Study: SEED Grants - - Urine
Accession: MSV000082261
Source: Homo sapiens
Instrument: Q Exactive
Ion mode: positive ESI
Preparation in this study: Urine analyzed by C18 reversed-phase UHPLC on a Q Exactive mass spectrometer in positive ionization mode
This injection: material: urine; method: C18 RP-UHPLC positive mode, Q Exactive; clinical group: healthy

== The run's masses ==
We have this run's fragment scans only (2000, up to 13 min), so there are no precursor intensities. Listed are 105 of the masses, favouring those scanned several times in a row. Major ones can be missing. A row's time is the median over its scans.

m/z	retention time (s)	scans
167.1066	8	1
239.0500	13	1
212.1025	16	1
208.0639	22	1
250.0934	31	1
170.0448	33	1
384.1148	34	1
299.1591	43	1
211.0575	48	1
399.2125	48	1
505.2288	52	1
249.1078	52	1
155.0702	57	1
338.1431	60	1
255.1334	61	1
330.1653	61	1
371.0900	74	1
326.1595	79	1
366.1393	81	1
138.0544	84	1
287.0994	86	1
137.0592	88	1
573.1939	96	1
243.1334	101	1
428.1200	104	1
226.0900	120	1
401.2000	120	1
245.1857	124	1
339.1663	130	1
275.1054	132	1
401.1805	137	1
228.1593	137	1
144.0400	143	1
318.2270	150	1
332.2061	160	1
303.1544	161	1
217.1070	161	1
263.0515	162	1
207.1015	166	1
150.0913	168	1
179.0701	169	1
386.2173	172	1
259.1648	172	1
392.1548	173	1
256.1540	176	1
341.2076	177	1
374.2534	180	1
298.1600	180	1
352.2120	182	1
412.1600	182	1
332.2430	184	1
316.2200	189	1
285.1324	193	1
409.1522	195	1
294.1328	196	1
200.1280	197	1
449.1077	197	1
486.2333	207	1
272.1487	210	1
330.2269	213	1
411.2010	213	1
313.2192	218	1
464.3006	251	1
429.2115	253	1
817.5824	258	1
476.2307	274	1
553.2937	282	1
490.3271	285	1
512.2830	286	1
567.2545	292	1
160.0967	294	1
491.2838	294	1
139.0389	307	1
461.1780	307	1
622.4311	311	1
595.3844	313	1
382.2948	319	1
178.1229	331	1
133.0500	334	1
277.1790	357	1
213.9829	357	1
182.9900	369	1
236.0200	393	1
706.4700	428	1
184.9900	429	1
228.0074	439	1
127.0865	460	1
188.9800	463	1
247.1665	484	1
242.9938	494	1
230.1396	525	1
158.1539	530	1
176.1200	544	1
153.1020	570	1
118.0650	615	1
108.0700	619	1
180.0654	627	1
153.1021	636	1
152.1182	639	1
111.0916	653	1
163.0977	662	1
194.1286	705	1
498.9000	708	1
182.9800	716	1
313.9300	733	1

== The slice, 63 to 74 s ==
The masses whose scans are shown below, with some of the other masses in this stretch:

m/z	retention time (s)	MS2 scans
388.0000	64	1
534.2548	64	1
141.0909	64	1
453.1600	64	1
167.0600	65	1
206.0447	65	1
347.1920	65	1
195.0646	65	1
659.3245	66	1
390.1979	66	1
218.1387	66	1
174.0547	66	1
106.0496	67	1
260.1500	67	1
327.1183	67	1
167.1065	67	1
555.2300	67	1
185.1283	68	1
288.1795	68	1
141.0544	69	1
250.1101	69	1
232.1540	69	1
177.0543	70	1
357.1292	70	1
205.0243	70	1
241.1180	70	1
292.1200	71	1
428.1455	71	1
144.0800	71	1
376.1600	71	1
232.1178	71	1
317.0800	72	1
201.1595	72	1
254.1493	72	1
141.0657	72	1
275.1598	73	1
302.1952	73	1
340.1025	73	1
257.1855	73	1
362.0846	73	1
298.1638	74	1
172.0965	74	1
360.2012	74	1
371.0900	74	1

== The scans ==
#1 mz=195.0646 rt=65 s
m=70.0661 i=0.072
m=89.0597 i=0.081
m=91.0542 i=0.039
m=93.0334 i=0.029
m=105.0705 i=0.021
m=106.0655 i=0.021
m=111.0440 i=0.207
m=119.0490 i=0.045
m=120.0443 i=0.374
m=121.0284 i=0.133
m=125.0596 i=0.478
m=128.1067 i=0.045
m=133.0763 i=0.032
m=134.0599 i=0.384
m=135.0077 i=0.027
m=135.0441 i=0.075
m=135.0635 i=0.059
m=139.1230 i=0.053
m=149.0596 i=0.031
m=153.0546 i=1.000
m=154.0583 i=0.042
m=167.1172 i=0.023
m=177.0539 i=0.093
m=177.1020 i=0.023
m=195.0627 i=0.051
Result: Best ion formula, uncertain: C10H11O4+.
Peak assignments:
- 177.0539 = C10H9O3+ (H2O lost)
- 153.0546 = C8H9O3+ (C2H2O lost)
- 135.0441 = C8H7O2+ (C2H4O2 lost)
- 125.0596 = C7H9O2+ (C3H2O2 lost)
- 121.0284 = C7H5O2+ (C3H6O2 lost)
- 119.0490 = C8H7O+ (C2H4O3 lost)
- 111.0440 = C6H7O2+ (C4H4O2 lost)

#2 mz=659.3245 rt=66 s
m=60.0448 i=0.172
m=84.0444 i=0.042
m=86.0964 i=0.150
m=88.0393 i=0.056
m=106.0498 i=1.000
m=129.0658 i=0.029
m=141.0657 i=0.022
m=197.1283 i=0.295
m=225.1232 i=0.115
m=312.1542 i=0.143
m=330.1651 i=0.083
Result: Best ion formula, uncertain: C28H47N6O12+.
Peak assignments:
- 330.1651 = C14H24N3O6+
- 225.1232 = C11H17N2O3+
- 197.1283 = C10H17N2O2+
- 106.0498 = C3H8NO3+
- 88.0393 = C3H6NO2+
- 86.0964 = C5H12N+
- 84.0444 = C4H6NO+
- 60.0448 = C2H6NO+
Possible structures for C14H23N3O6 [2M+H]+ (probability):
- CC(C)CC(NC(=O)C1CCC(=O)N1)C(=O)NC(CO)C(=O)O (in silico) 20%
- something else 80%

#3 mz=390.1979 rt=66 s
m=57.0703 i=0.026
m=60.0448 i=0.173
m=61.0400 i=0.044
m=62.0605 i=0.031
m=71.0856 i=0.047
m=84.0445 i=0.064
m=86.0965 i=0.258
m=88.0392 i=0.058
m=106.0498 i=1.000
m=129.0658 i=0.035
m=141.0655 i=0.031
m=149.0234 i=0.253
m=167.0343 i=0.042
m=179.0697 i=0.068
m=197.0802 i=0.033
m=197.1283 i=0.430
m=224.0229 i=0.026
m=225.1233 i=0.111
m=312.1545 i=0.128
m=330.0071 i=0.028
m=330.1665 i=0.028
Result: Small ions: 106.0498 C3H8NO3+, 88.0392 C3H6NO2+, 86.0965 C5H12N+, 84.0445 C4H6NO+, 60.0448 C2H6NO+. Possible markers: 86.0965 (leucine or isoleucine immonium).

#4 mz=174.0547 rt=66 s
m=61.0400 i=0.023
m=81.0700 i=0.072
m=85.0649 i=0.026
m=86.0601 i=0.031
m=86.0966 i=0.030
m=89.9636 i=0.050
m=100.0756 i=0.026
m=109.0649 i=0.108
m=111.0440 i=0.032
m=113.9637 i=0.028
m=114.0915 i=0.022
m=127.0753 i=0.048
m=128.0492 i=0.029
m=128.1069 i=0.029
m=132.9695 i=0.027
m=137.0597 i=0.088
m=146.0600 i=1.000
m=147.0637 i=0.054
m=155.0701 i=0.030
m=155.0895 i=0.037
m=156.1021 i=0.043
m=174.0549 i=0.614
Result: Likely formula C10H7NO2 ([M+H]+, ion C10H8NO2+).
Peak assignments:
- 174.0549 = C10H8NO2+ precursor
- 146.0600 = C9H8NO+ (CO lost)
Possible structures for C10H7NO2 [M+H]+ (probability):
- 2-quinolinecarboxylic acid, O=C(O)c1ccc2ccccc2n1 25%
- something else 75%

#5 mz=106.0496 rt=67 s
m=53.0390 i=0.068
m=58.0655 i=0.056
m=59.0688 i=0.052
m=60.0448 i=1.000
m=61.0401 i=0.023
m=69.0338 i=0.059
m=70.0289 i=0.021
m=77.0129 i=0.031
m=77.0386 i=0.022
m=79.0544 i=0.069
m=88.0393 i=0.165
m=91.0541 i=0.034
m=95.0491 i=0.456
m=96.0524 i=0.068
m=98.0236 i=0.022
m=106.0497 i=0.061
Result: [M+H]+ of C3H7NO3, probably SERINE, NC(CO)C(=O)O. Class: Carboxylic acids and derivatives.
Peak assignments:
- 106.0497 = C3H8NO3+ precursor
- 88.0393 = C3H6NO2+ (H2O lost)
- 60.0448 = C2H6NO+ (CH2O2 lost)
Possible structures for C3H7NO3 [M+H]+ (probability):
- SERINE, NC(CO)C(=O)O 81%
- something else 19%

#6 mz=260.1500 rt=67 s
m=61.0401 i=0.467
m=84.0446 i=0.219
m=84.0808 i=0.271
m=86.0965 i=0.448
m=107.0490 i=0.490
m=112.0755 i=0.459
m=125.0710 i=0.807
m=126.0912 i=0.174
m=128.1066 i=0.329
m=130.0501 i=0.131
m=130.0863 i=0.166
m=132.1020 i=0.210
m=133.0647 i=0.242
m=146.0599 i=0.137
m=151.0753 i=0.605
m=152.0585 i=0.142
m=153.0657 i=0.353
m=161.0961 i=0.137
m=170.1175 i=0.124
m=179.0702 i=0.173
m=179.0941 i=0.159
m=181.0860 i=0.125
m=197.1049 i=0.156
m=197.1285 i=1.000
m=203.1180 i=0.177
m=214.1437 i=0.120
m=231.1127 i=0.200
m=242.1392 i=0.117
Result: Best ion formula, uncertain: C12H22NO5+. This scan alone may not settle the call.
Peak assignments:
- 242.1392 = C12H20NO4+ (H2O lost)
- 214.1437 = C11H20NO3+ (CH2O2 lost)
- 197.1049 = C10H15NO3+•
- 181.0860 = C10H13O3+
- 179.0941 = C10H13NO2+•
- 179.0702 = C10H11O3+
- 170.1175 = C9H16NO2+ (C3H6O3 lost)
- 161.0961 = C11H13O+
- 151.0753 = C9H11O2+
- 146.0599 = C9H8NO+
- 133.0647 = C9H9O+
- 132.1020 = C6H14NO2+ (C6H8O3 lost)
- 130.0863 = C6H12NO2+ (C6H10O3 lost)
- 130.0501 = C5H8NO3+ (C7H14O2 lost)
- 128.1066 = C7H14NO+ (C5H8O4 lost)
- 126.0912 = C7H12NO+ (C5H10O4 lost)
- 112.0755 = C6H10NO+ (C6H12O4 lost)
- 107.0490 = C7H7O+
- 86.0965 = C5H12N+ (C7H10O5 lost)
- 84.0808 = C5H10N+ (C7H12O5 lost)
- 84.0446 = C4H6NO+ (C8H16O4 lost)

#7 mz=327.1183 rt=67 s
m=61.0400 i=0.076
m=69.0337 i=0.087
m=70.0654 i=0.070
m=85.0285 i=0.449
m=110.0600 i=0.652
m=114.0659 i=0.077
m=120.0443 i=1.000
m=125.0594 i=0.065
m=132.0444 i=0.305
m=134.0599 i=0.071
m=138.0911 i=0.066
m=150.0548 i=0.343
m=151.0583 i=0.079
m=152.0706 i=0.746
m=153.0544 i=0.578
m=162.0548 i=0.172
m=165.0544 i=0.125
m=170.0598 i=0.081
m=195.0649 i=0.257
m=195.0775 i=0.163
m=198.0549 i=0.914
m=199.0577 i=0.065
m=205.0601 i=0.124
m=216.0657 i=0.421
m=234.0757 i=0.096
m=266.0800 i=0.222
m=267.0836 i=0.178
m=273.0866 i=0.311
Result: Likely formula C14H18N2O7 ([M+H]+, ion C14H19N2O7+).
Peak assignments:
- 273.0866 = C14H13N2O4+ (3 H2O lost)
- 234.0757 = C12H12NO4+ (C2H7NO3 lost)
- 216.0657 = C12H10NO3+
- 205.0601 = C10H9N2O3+ (C4H10O4 lost)
- 198.0549 = C12H8NO2+
- 195.0649 = C10H11O4+ (C4H8N2O3 lost)
- 170.0598 = C11H8NO+
- 165.0544 = C9H9O3+ (C5H10N2O4 lost)
- 162.0548 = C9H8NO2+ (C5H11NO5 lost)
- 153.0544 = C8H9O3+ (C6H10N2O4 lost)
- 152.0706 = C8H10NO2+ (C6H9NO5 lost)
- 150.0548 = C8H8NO2+ (C6H11NO5 lost)
- 138.0911 = C8H12NO+ (C6H7NO6 lost)
- 134.0599 = C8H8NO+ (C6H11NO6 lost)
- 132.0444 = C8H6NO+ (C6H13NO6 lost)
- 125.0594 = C7H9O2+
- 120.0443 = C7H6NO+
- 110.0600 = C6H8NO+
- 85.0285 = C4H5O2+
- 70.0654 = C4H8N+
- 69.0337 = C4H5O+

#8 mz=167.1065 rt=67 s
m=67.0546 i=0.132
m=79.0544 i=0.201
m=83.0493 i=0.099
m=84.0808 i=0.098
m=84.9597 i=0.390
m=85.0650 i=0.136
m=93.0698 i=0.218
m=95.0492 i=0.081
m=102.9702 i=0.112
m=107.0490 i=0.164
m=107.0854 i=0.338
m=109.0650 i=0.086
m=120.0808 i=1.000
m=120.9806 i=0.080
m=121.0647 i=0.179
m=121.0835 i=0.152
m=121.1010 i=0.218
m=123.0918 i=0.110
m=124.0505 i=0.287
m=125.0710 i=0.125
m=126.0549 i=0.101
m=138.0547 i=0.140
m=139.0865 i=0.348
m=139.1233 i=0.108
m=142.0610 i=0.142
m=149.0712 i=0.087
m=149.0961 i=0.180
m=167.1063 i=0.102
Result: Precursor loses H2O to 149.0961, CH2O2 to 121.1010, C2H6O to 121.0647, C2H4O2 to 107.0854. Small ions: 149.0961 C10H13O+, 139.0865 C7H11N2O+, 125.0710 C6H9N2O+, 124.0505 C5H6N3O+, 123.0918 C7H11N2+, 121.1010 C9H13+, 121.0647 C8H9O+, 120.0808 C8H10N+, 109.0650 C7H9O+, 107.0854 C8H11+, 107.0490 C7H7O+, 95.0492 C6H7O+, 93.0698 C7H9+, 85.0650 C5H9O+, 83.0493 C5H7O+, 79.0544 C6H7+, 67.0546 C5H7+. Possible markers: 120.0808 (phenylalanine immonium).

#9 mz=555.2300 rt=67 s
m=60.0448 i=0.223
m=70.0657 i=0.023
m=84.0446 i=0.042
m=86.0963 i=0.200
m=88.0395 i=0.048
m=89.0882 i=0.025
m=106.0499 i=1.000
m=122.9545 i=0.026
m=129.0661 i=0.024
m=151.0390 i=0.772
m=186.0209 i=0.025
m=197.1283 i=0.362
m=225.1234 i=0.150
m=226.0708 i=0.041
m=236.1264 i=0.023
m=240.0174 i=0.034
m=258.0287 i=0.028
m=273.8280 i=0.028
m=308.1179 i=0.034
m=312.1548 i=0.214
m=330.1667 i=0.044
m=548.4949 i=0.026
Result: Small ions: 106.0499 C3H8NO3+, 86.0963 C5H12N+, 60.0448 C2H6NO+. Possible markers: 86.0963 (leucine or isoleucine immonium).

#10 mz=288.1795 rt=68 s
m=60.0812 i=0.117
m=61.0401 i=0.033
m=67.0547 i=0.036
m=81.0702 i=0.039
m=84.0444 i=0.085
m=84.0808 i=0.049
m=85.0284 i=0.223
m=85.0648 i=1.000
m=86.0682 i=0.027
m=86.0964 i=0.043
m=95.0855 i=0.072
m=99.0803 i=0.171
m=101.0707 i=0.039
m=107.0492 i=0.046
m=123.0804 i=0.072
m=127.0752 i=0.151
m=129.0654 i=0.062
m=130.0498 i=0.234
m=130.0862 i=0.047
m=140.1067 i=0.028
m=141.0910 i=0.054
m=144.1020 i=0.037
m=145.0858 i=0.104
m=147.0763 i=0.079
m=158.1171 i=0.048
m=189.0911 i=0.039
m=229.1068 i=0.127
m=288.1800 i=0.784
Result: Likely formula C14H25NO5 ([M+H]+, ion C14H26NO5+).
Peak assignments:
- 288.1800 = C14H26NO5+ precursor
- 229.1068 = C11H17O5+ (C3H9N lost)
- 158.1171 = C8H16NO2+ (C6H10O3 lost)
- 145.0858 = C7H13O3+ (C7H13NO2 lost)
- 141.0910 = C8H13O2+ (C6H13NO3 lost)
- 130.0862 = C6H12NO2+ (C8H14O3 lost)
- 130.0498 = C5H8NO3+ (C9H18O2 lost)
- 127.0752 = C7H11O2+ (C7H15NO3 lost)
- 123.0804 = C8H11O+ (C6H15NO4 lost)
- 107.0492 = C7H7O+
- 99.0803 = C6H11O+ (C8H15NO4 lost)
- 95.0855 = C7H11+ (C7H15NO5 lost)
- 86.0964 = C5H12N+
- 85.0648 = C5H9O+
- 85.0284 = C4H5O2+
- 84.0808 = C5H10N+
- 84.0444 = C4H6NO+
- 60.0812 = C3H10N+
Possible structures for C14H25NO5 [M+H]+ (probability):
- C[N+](C)(C)CC(CC(=O)[O-])OC(=O)CC1CCCCO1 (in silico) 9%
- something else 91%

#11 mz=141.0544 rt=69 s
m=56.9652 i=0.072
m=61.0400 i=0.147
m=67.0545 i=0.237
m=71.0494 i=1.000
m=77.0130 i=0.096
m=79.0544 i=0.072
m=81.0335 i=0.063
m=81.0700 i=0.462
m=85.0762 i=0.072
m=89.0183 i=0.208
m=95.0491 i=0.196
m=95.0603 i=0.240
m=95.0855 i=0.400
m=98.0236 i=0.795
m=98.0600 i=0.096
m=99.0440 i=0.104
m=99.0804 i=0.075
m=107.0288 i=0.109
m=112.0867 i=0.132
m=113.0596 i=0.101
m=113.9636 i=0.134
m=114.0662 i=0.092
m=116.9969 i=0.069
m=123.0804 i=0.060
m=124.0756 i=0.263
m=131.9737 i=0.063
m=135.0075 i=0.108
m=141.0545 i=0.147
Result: Best ion formula, uncertain: C7H9O3+.

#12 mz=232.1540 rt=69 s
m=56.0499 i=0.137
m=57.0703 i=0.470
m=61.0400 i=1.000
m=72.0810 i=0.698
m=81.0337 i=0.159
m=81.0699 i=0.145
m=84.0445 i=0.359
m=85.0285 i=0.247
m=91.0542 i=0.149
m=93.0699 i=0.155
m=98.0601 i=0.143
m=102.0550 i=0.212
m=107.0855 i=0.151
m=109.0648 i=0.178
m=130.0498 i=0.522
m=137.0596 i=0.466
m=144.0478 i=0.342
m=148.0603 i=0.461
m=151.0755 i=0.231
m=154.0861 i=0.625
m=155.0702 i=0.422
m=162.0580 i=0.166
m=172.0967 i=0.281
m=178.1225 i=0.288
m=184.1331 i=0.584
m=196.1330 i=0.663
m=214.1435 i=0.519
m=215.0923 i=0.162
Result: Ion formula C11H22NO4+; adduct and structure open.
Peak assignments:
- 214.1435 = C11H20NO3+ (H2O lost)
- 196.1330 = C11H18NO2+ (2 H2O lost)
- 184.1331 = C10H18NO2+ (CH4O2 lost)
- 178.1225 = C11H16NO+ (3 H2O lost)
- 172.0967 = C8H14NO3+ (C3H8O lost)
- 155.0702 = C8H11O3+
- 154.0861 = C8H12NO2+
- 151.0755 = C9H11O2+
- 148.0603 = C5H10NO4+ (C6H12 lost)
- 137.0596 = C8H9O2+
- 130.0498 = C5H8NO3+ (C6H14O lost)
- 109.0648 = C7H9O+
- 107.0855 = C8H11+
- 102.0550 = C4H8NO2+ (C7H14O2 lost)
- 98.0601 = C5H8NO+ (C6H14O3 lost)
- 93.0699 = C7H9+
- 91.0542 = C7H7+
- 85.0285 = C4H5O2+ (C7H17NO2 lost)
- 84.0445 = C4H6NO+ (C7H16O3 lost)
- 81.0699 = C6H9+ (C5H13NO4 lost)
- 81.0337 = C5H5O+
- 72.0810 = C4H10N+ (C7H12O4 lost)
- 57.0703 = C4H9+ (C7H13NO4 lost)
- 56.0499 = C3H6N+ (C8H16O4 lost)

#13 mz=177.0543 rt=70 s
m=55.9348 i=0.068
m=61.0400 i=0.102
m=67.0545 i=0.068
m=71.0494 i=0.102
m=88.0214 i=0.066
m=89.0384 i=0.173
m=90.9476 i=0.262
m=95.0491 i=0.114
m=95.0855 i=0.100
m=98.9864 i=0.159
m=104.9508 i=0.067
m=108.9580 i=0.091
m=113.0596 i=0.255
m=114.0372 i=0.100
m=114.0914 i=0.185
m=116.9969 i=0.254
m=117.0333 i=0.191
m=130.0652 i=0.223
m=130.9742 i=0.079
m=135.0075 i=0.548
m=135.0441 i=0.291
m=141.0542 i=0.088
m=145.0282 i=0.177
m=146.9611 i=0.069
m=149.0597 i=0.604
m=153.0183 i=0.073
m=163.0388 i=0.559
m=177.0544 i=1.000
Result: Ion formula C10H9O3+; adduct and structure open.
Peak assignments:
- 177.0544 = C10H9O3+ precursor
- 163.0388 = C9H7O3+ (CH2 lost)
- 149.0597 = C9H9O2+ (CO lost)
- 145.0282 = C9H5O2+ (CH4O lost)
- 135.0441 = C8H7O2+ (C2H2O lost)
- 117.0333 = C8H5O+ (C2H4O2 lost)
- 95.0491 = C6H7O+ (C4H2O2 lost)
- 89.0384 = C7H5+ (C3H4O3 lost)
Possible structures for C10H10O4 [M+H-H2O]+ (probability):
- IsoFerulic acid, COc1ccc(C=CC(=O)O)cc1O 10%
- Methyl caffeate, COC(=O)C=Cc1ccc(O)c(O)c1 7%
- something else 83%

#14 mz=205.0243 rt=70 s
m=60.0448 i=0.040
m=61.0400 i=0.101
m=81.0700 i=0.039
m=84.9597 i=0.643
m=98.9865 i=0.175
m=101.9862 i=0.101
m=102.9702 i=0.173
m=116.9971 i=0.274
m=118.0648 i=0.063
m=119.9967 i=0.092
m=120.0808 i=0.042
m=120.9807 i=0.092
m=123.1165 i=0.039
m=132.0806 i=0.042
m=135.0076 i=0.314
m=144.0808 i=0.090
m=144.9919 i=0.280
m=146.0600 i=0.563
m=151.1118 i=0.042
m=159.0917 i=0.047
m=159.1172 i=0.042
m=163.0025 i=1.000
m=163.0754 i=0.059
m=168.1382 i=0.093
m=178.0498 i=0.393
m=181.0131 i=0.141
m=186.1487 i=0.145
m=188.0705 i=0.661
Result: Reads as calcium adduct ion (CaC3H9N4O4+).

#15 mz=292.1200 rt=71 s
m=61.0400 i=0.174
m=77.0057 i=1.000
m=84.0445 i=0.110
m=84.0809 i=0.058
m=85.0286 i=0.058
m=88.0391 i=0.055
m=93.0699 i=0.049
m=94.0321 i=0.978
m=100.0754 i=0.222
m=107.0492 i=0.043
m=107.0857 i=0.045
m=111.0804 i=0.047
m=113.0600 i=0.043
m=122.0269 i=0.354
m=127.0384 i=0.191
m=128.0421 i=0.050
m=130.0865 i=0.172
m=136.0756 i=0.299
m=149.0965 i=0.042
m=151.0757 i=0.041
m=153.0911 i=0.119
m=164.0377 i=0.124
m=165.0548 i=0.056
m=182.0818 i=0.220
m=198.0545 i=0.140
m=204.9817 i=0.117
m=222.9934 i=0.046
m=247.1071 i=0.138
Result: Small ions: 136.0756 C8H10NO+, 130.0865 C6H12NO2+, 88.0391 C3H6NO2+, 85.0286 C4H5O2+, 84.0809 C5H10N+, 84.0445 C4H6NO+. Possible markers: 136.0756 (tyrosine immonium).

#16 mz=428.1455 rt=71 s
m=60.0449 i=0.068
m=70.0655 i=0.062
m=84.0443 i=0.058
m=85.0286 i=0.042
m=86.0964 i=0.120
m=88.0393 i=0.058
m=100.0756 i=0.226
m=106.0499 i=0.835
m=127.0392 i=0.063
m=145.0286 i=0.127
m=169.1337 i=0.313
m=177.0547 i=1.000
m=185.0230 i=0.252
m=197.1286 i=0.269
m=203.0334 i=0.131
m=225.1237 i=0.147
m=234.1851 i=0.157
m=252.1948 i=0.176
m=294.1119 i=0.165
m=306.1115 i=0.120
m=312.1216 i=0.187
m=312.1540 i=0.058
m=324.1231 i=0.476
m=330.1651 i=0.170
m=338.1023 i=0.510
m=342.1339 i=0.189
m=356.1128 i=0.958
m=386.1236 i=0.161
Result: Small ions: 169.1337 C9H17N2O+, 127.0392 C6H7O3+, 106.0499 C3H8NO3+, 100.0756 C5H10NO+, 88.0393 C3H6NO2+, 86.0964 C5H12N+, 84.0443 C4H6NO+, 70.0655 C4H8N+, 60.0449 C2H6NO+. Formula candidates: C21H22N3O7+ 0.21.

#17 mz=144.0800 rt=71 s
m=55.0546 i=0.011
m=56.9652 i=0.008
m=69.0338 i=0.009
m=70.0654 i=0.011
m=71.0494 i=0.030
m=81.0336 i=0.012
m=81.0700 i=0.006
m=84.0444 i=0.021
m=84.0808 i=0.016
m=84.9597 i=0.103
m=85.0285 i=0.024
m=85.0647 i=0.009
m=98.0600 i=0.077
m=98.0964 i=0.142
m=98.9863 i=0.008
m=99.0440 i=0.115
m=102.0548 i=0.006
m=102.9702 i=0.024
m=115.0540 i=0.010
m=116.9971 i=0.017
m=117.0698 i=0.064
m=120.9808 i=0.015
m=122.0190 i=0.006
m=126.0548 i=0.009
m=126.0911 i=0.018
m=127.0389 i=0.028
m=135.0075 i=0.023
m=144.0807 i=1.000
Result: Best ion formula, uncertain: C10H10N+.

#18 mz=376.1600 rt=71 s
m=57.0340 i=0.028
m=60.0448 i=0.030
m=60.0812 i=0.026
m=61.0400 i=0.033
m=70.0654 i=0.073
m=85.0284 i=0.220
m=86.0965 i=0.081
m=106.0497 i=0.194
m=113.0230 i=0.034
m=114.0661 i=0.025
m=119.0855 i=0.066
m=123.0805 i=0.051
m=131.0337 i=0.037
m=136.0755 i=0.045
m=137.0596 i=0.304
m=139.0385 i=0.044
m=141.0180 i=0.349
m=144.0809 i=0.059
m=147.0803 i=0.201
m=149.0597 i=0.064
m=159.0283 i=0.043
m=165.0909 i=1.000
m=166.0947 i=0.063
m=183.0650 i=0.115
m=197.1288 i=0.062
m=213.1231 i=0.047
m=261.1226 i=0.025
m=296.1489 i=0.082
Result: Best ion formula, uncertain: C16H26NO9+.
Peak assignments:
- 296.1489 = C15H22NO5+ (CH4O4 lost)
- 183.0650 = C9H11O4+ (C7H15NO5 lost)
- 165.0909 = C10H13O2+
- 159.0283 = C6H7O5+
- 149.0597 = C9H9O2+
- 147.0803 = C10H11O+
- 141.0180 = C6H5O4+
- 139.0385 = C7H7O3+
- 137.0596 = C8H9O2+
- 123.0805 = C8H11O+
- 119.0855 = C9H11+
- 85.0284 = C4H5O2+

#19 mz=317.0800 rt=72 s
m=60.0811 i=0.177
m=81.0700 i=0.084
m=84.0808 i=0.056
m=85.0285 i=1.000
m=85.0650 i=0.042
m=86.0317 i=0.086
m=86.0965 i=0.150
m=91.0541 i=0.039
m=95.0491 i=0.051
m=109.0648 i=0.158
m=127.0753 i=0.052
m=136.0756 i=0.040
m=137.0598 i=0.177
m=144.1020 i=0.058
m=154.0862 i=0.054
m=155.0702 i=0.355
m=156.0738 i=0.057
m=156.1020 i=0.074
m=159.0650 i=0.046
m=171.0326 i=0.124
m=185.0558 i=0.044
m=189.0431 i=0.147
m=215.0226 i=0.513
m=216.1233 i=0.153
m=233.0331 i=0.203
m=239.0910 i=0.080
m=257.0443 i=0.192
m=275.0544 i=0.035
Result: Best ion formula, uncertain: C12H17N2O6S+.
Peak assignments:
- 239.0910 = C12H15O5+ (H2N2OS lost)
- 185.0558 = C7H9N2O4+ (C5H8O2S lost)
- 171.0326 = C4H11O5S+ (C8H6N2O lost)
- 159.0650 = C7H11O4+ (C5H6N2O2S lost)
- 156.1020 = C8H14NO2+ (C4H3NO4S lost)
- 155.0702 = C8H11O3+ (C4H6N2O3S lost)
- 154.0862 = C8H12NO2+ (C4H5NO4S lost)
- 144.1020 = C7H14NO2+ (C5H3NO4S lost)
- 137.0598 = C8H9O2+ (C4H8N2O4S lost)
- 136.0756 = C8H10NO+ (C4H7NO5S lost)
- 127.0753 = C7H11O2+ (C5H6N2O4S lost)
- 109.0648 = C7H9O+
- 95.0491 = C6H7O+
- 86.0965 = C5H12N+
- 85.0650 = C5H9O+
- 85.0285 = C4H5O2+
- 84.0808 = C5H10N+
- 81.0700 = C6H9+
- 60.0811 = C3H10N+
Possible structures for C12H16N2O6S [M+H]+ (probability):
- C[N+](C)(C)CC(CC(=O)[O-])OC(=O)c1ccc([N+](=O)[O-])s1 (in silico) 11%
- something else 89%

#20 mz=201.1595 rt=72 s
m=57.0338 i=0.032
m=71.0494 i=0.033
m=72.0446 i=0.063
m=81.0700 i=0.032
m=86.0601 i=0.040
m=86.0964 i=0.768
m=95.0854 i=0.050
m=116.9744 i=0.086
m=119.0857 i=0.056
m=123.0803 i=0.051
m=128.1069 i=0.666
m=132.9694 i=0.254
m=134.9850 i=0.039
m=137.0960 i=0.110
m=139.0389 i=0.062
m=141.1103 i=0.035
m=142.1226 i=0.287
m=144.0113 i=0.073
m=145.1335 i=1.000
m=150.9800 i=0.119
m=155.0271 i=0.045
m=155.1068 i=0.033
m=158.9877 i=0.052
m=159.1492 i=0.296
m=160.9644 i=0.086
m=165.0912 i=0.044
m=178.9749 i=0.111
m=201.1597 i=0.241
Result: [M+H]+ of C10H20N2O2; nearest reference CC(=O)NCCCCCNC(=O)CC, or a close isomer.
Peak assignments:
- 201.1597 = C10H21N2O2+ precursor
- 159.1492 = C8H19N2O+ (C2H2O lost)
- 145.1335 = C7H17N2O+ (C3H4O lost)
- 142.1226 = C8H16NO+ (C2H5NO lost)
- 128.1069 = C7H14NO+ (C3H7NO lost)
- 86.0964 = C5H12N+ (C5H9NO2 lost)
- 86.0601 = C4H8NO+ (C6H13NO lost)
- 72.0446 = C3H6NO+ (C7H15NO lost)
- 57.0338 = C3H5O+ (C7H16N2O lost)

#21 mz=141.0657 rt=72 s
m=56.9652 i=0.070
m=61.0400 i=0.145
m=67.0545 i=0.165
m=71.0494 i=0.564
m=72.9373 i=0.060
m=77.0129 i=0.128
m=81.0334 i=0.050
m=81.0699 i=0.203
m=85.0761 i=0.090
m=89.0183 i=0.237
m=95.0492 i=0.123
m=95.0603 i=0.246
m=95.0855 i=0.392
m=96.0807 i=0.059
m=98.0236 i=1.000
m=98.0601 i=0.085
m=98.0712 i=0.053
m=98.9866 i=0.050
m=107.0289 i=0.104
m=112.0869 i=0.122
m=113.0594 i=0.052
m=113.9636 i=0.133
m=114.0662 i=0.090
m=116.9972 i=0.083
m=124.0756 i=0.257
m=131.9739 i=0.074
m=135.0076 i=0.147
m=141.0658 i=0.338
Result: Likely formula C6H8N2O2 ([M+H]+, ion C6H9N2O2+).
Peak assignments:
- 141.0658 = C6H9N2O2+ precursor
- 98.0601 = C5H8NO+ (HNCO lost)
- 98.0236 = C4H4NO2+ (C2H5N lost)
- 95.0603 = C5H7N2+ (CH2O2 lost)
- 85.0761 = C4H9N2+ (C2O2 lost)
- 81.0334 = C5H5O+ (CH4N2O lost)
- 77.0129 = C4HN2+
- 71.0494 = C4H7O+ (C2H2N2O lost)
- 67.0545 = C5H7+ (CH2N2O2 lost)

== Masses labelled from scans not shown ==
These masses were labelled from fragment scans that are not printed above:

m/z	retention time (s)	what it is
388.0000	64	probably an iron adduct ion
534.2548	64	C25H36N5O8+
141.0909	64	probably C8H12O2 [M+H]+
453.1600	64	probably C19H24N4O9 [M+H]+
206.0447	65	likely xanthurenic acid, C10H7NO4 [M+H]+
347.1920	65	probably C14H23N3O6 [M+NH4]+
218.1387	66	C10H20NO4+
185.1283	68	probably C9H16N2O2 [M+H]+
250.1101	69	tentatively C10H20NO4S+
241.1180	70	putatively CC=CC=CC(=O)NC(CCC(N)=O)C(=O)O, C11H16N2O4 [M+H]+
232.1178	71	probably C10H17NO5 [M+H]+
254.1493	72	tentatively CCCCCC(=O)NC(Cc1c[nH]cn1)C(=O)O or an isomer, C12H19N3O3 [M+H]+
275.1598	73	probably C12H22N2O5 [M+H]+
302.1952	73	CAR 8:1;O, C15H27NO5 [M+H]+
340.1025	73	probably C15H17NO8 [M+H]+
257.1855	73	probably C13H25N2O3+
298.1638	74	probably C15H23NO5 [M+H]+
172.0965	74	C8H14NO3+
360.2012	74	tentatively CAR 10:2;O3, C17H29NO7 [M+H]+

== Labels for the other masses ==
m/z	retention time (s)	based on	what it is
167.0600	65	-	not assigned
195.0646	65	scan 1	tentatively C10H11O4+
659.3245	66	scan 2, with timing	probably [2M+H]+ of the molecule that gives 347.1920 (C14H23N3O6)
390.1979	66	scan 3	not assigned
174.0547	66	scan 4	probably C10H7NO2 [M+H]+
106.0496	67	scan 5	likely SERINE, C3H7NO3 [M+H]+
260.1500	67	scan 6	tentatively C12H22NO5+
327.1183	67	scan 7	probably C14H18N2O7 [M+H]+
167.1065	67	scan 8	not assigned
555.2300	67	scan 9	not assigned
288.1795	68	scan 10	probably C14H25NO5 [M+H]+
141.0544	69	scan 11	tentatively C7H9O3+
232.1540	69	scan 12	C11H22NO4+
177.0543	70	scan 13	C10H9O3+
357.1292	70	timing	probably [M+NH4]+ of the molecule that gives 340.1025 (C15H17NO8)
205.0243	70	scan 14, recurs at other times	probably a calcium adduct ion (perhaps background, or a peak's tail)
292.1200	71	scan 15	not assigned
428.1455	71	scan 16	not assigned
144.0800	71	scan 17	tentatively C10H10N+
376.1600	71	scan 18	tentatively C16H26NO9+
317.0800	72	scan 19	tentatively C12H17N2O6S+
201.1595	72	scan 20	tentatively CCC(=O)NCCCCCNC(C)=O or an isomer, C10H20N2O2 [M+H]+
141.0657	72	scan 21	probably C6H8N2O2 [M+H]+
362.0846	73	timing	probably [M+Na]+ of the molecule that gives 340.1025 (C15H17NO8)
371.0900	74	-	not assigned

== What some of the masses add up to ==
- At 65 s, 2 masses probably come from one molecule, C14H23N3O6: 347.1920 [M+NH4]+ and 659.3245 [2M+H]+.
- At 73 s, 3 masses probably come from one molecule, C15H17NO8: 340.1025 [M+H]+, 362.0846 [M+Na]+ and 357.1292 [M+NH4]+.